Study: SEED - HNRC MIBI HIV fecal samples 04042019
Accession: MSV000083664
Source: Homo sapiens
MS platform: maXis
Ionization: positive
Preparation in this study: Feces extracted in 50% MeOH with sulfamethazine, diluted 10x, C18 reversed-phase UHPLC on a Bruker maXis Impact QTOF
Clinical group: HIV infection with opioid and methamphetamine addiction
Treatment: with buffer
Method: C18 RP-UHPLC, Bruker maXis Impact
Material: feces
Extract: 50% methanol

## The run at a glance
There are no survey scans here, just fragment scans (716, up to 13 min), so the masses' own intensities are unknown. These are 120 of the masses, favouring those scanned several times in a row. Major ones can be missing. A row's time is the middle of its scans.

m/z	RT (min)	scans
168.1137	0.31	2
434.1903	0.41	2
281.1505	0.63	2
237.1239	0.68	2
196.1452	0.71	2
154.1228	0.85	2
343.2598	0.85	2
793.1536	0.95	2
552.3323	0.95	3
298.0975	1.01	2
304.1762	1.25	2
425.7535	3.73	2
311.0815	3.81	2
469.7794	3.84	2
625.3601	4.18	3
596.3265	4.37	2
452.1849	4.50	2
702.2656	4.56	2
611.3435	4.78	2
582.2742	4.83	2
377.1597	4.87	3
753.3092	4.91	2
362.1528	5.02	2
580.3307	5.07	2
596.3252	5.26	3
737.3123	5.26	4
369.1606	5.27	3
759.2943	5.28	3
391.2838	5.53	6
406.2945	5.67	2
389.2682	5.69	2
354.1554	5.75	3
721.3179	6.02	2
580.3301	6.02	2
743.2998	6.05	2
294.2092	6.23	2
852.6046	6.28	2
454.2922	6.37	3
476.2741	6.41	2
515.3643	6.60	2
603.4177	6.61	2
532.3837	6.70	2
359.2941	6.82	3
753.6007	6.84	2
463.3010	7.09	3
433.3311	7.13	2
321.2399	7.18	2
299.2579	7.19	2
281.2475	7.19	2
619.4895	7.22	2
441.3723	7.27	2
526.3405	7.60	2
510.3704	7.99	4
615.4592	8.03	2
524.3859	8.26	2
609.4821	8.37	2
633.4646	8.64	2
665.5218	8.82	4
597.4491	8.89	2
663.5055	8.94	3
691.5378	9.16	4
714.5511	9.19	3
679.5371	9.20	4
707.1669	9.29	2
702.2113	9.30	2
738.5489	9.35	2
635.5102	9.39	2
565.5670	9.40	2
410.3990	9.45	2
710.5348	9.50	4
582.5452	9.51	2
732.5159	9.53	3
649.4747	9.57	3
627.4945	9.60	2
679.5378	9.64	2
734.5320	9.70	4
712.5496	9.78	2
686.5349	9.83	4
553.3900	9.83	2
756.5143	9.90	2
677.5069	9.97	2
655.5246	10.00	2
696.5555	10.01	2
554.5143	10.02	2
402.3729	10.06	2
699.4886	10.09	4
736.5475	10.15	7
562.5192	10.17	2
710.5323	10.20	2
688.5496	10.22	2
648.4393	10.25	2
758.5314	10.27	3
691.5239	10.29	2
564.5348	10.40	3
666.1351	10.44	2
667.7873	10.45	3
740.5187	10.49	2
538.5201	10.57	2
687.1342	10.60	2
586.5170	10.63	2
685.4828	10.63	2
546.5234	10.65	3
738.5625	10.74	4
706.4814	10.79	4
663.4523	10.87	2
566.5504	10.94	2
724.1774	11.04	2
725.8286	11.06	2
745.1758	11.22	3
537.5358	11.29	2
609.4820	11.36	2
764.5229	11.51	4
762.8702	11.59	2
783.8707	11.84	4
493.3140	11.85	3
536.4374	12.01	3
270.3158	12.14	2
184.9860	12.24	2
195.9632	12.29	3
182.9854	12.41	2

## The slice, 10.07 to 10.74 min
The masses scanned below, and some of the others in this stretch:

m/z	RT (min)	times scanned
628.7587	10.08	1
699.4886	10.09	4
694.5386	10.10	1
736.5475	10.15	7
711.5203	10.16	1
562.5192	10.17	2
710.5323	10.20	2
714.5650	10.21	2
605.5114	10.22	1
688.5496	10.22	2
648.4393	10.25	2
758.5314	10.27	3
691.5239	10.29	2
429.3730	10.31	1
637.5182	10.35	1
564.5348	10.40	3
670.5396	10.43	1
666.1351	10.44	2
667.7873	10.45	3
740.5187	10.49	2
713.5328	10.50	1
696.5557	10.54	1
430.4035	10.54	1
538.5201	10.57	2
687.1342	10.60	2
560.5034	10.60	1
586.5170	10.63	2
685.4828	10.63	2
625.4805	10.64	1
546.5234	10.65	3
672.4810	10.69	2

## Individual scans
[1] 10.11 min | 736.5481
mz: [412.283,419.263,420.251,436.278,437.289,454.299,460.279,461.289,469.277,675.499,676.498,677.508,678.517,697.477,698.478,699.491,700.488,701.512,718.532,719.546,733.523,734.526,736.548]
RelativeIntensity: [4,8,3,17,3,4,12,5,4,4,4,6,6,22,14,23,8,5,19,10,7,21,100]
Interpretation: Ion formula probably C44H75NNaO6+. This scan alone may not settle the call.

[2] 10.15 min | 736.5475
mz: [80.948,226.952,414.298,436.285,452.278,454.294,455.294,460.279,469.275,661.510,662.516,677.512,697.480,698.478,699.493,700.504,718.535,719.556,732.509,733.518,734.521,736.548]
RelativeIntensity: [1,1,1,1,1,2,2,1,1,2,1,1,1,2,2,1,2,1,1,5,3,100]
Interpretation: Ion formula probably C44H75NNaO6+. This scan alone may not settle the call.

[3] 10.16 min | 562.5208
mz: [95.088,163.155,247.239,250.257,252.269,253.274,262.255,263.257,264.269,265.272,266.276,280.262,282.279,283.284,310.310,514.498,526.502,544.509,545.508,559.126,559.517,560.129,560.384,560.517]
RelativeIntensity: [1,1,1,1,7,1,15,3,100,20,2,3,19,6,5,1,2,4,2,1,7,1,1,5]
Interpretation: Level 3: Cer 18:1;O2/18:2 | C36H67NO3 | [M+H]+.
Annotated peaks: 544.509 C36H66NO2+; 310.310 C20H40NO+; 282.279 C18H36NO+; 264.269 C18H34N+; 252.269 C17H34N+

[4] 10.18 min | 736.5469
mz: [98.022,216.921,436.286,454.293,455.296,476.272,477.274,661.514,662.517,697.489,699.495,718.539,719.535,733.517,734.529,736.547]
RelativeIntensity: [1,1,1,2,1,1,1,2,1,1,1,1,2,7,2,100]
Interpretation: C44H75NNaO6+; most likely C44H75NO6 as [M+Na]+. No structure assigned.

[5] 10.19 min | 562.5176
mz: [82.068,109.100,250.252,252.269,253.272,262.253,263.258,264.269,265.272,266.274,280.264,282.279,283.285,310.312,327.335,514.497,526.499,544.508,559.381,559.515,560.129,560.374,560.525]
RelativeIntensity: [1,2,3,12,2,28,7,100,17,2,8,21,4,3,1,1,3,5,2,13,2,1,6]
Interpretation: Level 3: Cer 18:1;O2/18:2 | C36H67NO3 | [M+H]+.
Annotated peaks: 544.508 C36H66NO2+; 282.279 C18H36NO+; 280.264 C18H34NO+; 264.269 C18H34N+; 262.253 C18H32N+; 252.269 C17H34N+

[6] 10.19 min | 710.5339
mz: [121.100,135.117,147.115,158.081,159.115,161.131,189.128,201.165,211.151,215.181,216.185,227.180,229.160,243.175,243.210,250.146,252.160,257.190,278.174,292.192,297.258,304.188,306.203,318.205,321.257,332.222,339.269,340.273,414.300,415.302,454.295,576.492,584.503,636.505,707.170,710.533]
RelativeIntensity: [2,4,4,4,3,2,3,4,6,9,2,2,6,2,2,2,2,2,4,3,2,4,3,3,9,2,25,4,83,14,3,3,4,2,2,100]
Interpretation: C42H73NNaO6+; most likely C42H73NO6 as [M+Na]+. No structure assigned. (p = 0.89). Class: Steroids and steroid derivatives. Another ion of the same compound would help confirm this.
Annotated peaks: 710.533 C42H73NNaO6+ (precursor); 339.269 C24H35O+; 304.188 C16H27NNaO3+; 278.174 C16H24NO3+; 229.160 C16H21O+; 158.081 C7H12NO3+; 135.117 C10H15+

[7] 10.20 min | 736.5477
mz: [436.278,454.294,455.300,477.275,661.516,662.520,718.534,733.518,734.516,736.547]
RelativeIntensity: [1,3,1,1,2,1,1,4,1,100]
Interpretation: C44H75NNaO6+; most likely C44H75NO6 as [M+Na]+. No structure assigned.

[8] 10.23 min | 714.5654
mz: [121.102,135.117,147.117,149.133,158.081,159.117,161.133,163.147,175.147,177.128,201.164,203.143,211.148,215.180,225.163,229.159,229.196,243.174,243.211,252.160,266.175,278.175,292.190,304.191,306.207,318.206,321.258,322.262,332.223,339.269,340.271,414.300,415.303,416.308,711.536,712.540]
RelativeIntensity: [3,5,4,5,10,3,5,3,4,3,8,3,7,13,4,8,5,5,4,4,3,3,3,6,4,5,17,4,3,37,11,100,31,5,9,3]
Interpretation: Elutes with scan 4, and the two masses fit one molecule, C44H75NO6, as [M+Na]+ there and [M+H]+ here. The ion is then C44H76NO6+.
Possible structures for C44H75NO6 [M+H]+ (probability): CCCCCCCCC=CCCCCCCCC(=O)OC1CCC2(C)C(CCC3C2CC(O)C2(C)C(C(C)CCC(=O)NCC(=O)O)CCC32)C1 (in silico), p=0.14; none of these, p=0.86
Annotated peaks: 414.300 C26H40NO3+; 339.269 C24H35O+; 321.258 C24H33+; 318.206 C19H28NO3+; 306.207 C18H28NO3+; 304.191 C18H26NO3+; 252.160 C14H22NO3+; 243.174 C17H23O+; 229.196 C17H25+; 229.159 C16H21O+; 225.163 C17H21+; 215.180 C16H23+; 211.148 C16H19+; 201.164 C15H21+; 161.133 C12H17+; 158.081 C7H12NO3+; 149.133 C11H17+; 147.117 C11H15+; 135.117 C10H15+

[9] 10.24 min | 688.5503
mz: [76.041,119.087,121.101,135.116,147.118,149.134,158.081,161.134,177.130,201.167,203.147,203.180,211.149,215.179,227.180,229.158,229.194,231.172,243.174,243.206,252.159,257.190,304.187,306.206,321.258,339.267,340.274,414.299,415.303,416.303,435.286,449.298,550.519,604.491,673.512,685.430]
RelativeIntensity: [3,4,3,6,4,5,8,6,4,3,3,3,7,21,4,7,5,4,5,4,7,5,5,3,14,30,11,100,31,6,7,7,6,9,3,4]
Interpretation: Elutes with scan 6, and the two masses fit one molecule, C42H73NO6, as [M+Na]+ there and [M+H]+ here. That would make the ion C42H74NO6+.
Possible structures for C42H73NO6 [M+H]+ (probability): CCCCCCCCCCCCCCCC(=O)OC1CCC2(C)C(CCC3C2CC(O)C2(C)C(C(C)CCC(=O)NCC(=O)O)CCC32)C1, p=0.45; none of these, p=0.55
Annotated peaks: 604.491 C37H66NO5+; 550.519 C35H68NO3+; 414.299 C26H40NO3+; 339.267 C24H35O+; 321.258 C24H33+; 257.190 C18H25O+; 252.159 C14H22NO3+; 243.174 C17H23O+; 229.194 C17H25+; 229.158 C16H21O+; 215.179 C16H23+; 211.149 C16H19+; 158.081 C7H12NO3+; 135.116 C10H15+

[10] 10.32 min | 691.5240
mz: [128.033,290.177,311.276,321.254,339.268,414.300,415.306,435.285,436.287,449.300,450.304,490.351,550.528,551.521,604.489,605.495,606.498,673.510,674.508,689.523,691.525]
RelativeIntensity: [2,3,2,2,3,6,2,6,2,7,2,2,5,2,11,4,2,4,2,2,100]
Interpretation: C38H72N2NaO7+; most likely C38H72N2O7 as [M+Na]+. No structure assigned. Another ion of the same compound would help confirm this. (p = 0.73).
Annotated peaks: 673.510 C38H70N2NaO6+; 604.489 C35H67NNaO5+; 490.351 C27H49NNaO5+; 449.300 C23H42N2NaO5+; 435.285 C22H40N2NaO5+; 415.306 C23H43O6+; 414.300 C24H41NNaO3+; 339.268 C24H35O+

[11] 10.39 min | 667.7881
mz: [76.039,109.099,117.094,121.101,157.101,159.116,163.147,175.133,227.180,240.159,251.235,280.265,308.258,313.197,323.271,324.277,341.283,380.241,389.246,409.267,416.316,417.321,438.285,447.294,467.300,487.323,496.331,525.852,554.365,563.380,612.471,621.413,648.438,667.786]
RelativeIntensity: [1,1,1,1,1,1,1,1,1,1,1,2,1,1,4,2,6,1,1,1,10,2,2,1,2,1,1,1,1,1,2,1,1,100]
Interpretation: Likely inorganic or metal-containing ion. This scan alone may not settle the call. (p = 0.78)

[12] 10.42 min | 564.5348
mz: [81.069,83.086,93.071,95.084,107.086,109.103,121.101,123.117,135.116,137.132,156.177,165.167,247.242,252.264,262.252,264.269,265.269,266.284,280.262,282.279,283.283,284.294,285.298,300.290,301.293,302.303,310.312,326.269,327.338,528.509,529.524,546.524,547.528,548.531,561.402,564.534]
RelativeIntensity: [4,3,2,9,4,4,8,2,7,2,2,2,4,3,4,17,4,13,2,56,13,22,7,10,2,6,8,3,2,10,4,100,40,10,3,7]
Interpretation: C36H70NO3+; most likely C36H69NO3 as [M+H]+. No structure assigned. (p = 0.95). Class: Sphingolipids.
Annotated peaks: 546.524 C36H68NO2+; 310.312 C20H40NO+; 300.290 C18H38NO2+; 284.294 C18H38NO+; 282.279 C18H36NO+; 266.284 C18H36N+; 264.269 C18H34N+; 247.242 C18H31+; 135.116 C10H15+; 121.101 C9H13+

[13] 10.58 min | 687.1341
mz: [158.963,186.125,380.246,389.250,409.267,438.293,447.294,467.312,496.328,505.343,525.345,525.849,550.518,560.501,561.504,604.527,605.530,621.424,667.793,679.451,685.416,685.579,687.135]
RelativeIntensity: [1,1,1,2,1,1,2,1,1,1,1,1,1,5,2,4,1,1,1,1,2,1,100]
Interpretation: Likely inorganic or metal-containing ion. This scan alone may not settle the call. (p = 0.76)

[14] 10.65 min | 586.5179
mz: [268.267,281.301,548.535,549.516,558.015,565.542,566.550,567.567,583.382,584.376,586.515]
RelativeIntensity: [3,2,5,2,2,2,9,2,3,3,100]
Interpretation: Ion formula C36H69NNaO3+; adduct and structure open. Another ion of the same compound would help confirm this.

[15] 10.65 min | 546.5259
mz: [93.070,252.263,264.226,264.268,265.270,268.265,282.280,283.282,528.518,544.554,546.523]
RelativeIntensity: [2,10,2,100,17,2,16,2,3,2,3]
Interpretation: Fragments are those of a ceramide. Mass fits Cer 18:1;O2/18:1, C36H69NO3, as [M+H-H2O]+. Double-bond positions are not determined.
Annotated peaks: 546.523 C36H68NO2+ (precursor); 282.280 C18H36NO+; 264.268 C18H34N+

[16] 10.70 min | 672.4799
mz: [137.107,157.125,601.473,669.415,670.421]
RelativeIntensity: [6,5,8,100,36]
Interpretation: Ion formula probably C38H67NNaO7+. Another ion of the same compound would help confirm this. Some main peaks are unassigned, so the spectrum may be mixed.

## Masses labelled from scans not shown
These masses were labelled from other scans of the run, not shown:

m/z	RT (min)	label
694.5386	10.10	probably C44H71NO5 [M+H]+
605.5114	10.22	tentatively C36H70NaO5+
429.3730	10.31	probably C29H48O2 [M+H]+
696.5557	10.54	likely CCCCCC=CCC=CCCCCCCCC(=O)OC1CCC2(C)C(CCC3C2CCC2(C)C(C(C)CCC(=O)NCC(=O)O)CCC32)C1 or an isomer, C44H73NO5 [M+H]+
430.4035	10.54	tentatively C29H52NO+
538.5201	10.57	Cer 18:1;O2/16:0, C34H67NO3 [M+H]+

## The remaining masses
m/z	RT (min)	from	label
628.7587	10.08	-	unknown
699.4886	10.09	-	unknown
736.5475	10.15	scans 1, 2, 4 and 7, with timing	probably [M+Na]+ of the molecule that gives 714.5650 (C44H75NO6)
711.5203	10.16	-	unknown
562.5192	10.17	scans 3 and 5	Cer 18:1;O2/18:2, C36H67NO3 [M+H]+
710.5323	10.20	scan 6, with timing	probably [M+Na]+ of the molecule that gives 688.5496 (C42H73NO6)
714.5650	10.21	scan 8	probably C44H75NO6 [M+H]+
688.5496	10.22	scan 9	probably C42H73NO6 [M+H]+
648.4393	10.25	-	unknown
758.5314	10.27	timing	probably [M+2Na-H]+ of the molecule that gives 714.5650 (C44H75NO6)
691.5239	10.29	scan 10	probably C38H72N2O7 [M+Na]+
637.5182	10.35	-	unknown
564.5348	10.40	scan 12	probably C36H69NO3 [M+H]+
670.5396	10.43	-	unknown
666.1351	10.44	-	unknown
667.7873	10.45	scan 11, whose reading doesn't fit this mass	unknown
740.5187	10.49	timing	probably [M+2Na-H]+ of the molecule that gives 696.5557 (C44H73NO5)
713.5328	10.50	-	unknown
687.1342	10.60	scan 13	probably an inorganic or metal-containing ion
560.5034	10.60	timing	probably [M+Na]+ of the molecule that gives 538.5201 (Cer 18:1;O2/16:0)
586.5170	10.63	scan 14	probably C36H69NNaO3+
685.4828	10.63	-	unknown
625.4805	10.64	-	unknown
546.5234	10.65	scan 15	Cer 18:1;O2/18:1, C36H69NO3 [M+H-H2O]+
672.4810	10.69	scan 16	tentatively C38H67NNaO7+ (the spectrum may be mixed)

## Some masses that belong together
- At 10.21 min, 3 masses probably come from one molecule, C44H75NO6: 714.5650 [M+H]+, 736.5475 [M+Na]+ and 758.5314 [M+2Na-H]+.
- At 10.22 min, 2 masses probably come from one molecule, C42H73NO6: 688.5496 [M+H]+ and 710.5323 [M+Na]+.
- At 10.54 min, 2 masses probably come from one molecule, likely CCCCCC=CCC=CCCCCCCCC(=O)OC1CCC2(C)C(CCC3C2CCC2(C)C(C(C)CCC(=O)NCC(=O)O)CCC32)C1 or an isomer (C44H73NO5): 696.5557 [M+H]+ and 740.5187 [M+2Na-H]+.
- At 10.57 min, 2 masses probably come from one molecule, Cer 18:1;O2/16:0 (C34H67NO3): 538.5201 [M+H]+ and 560.5034 [M+Na]+.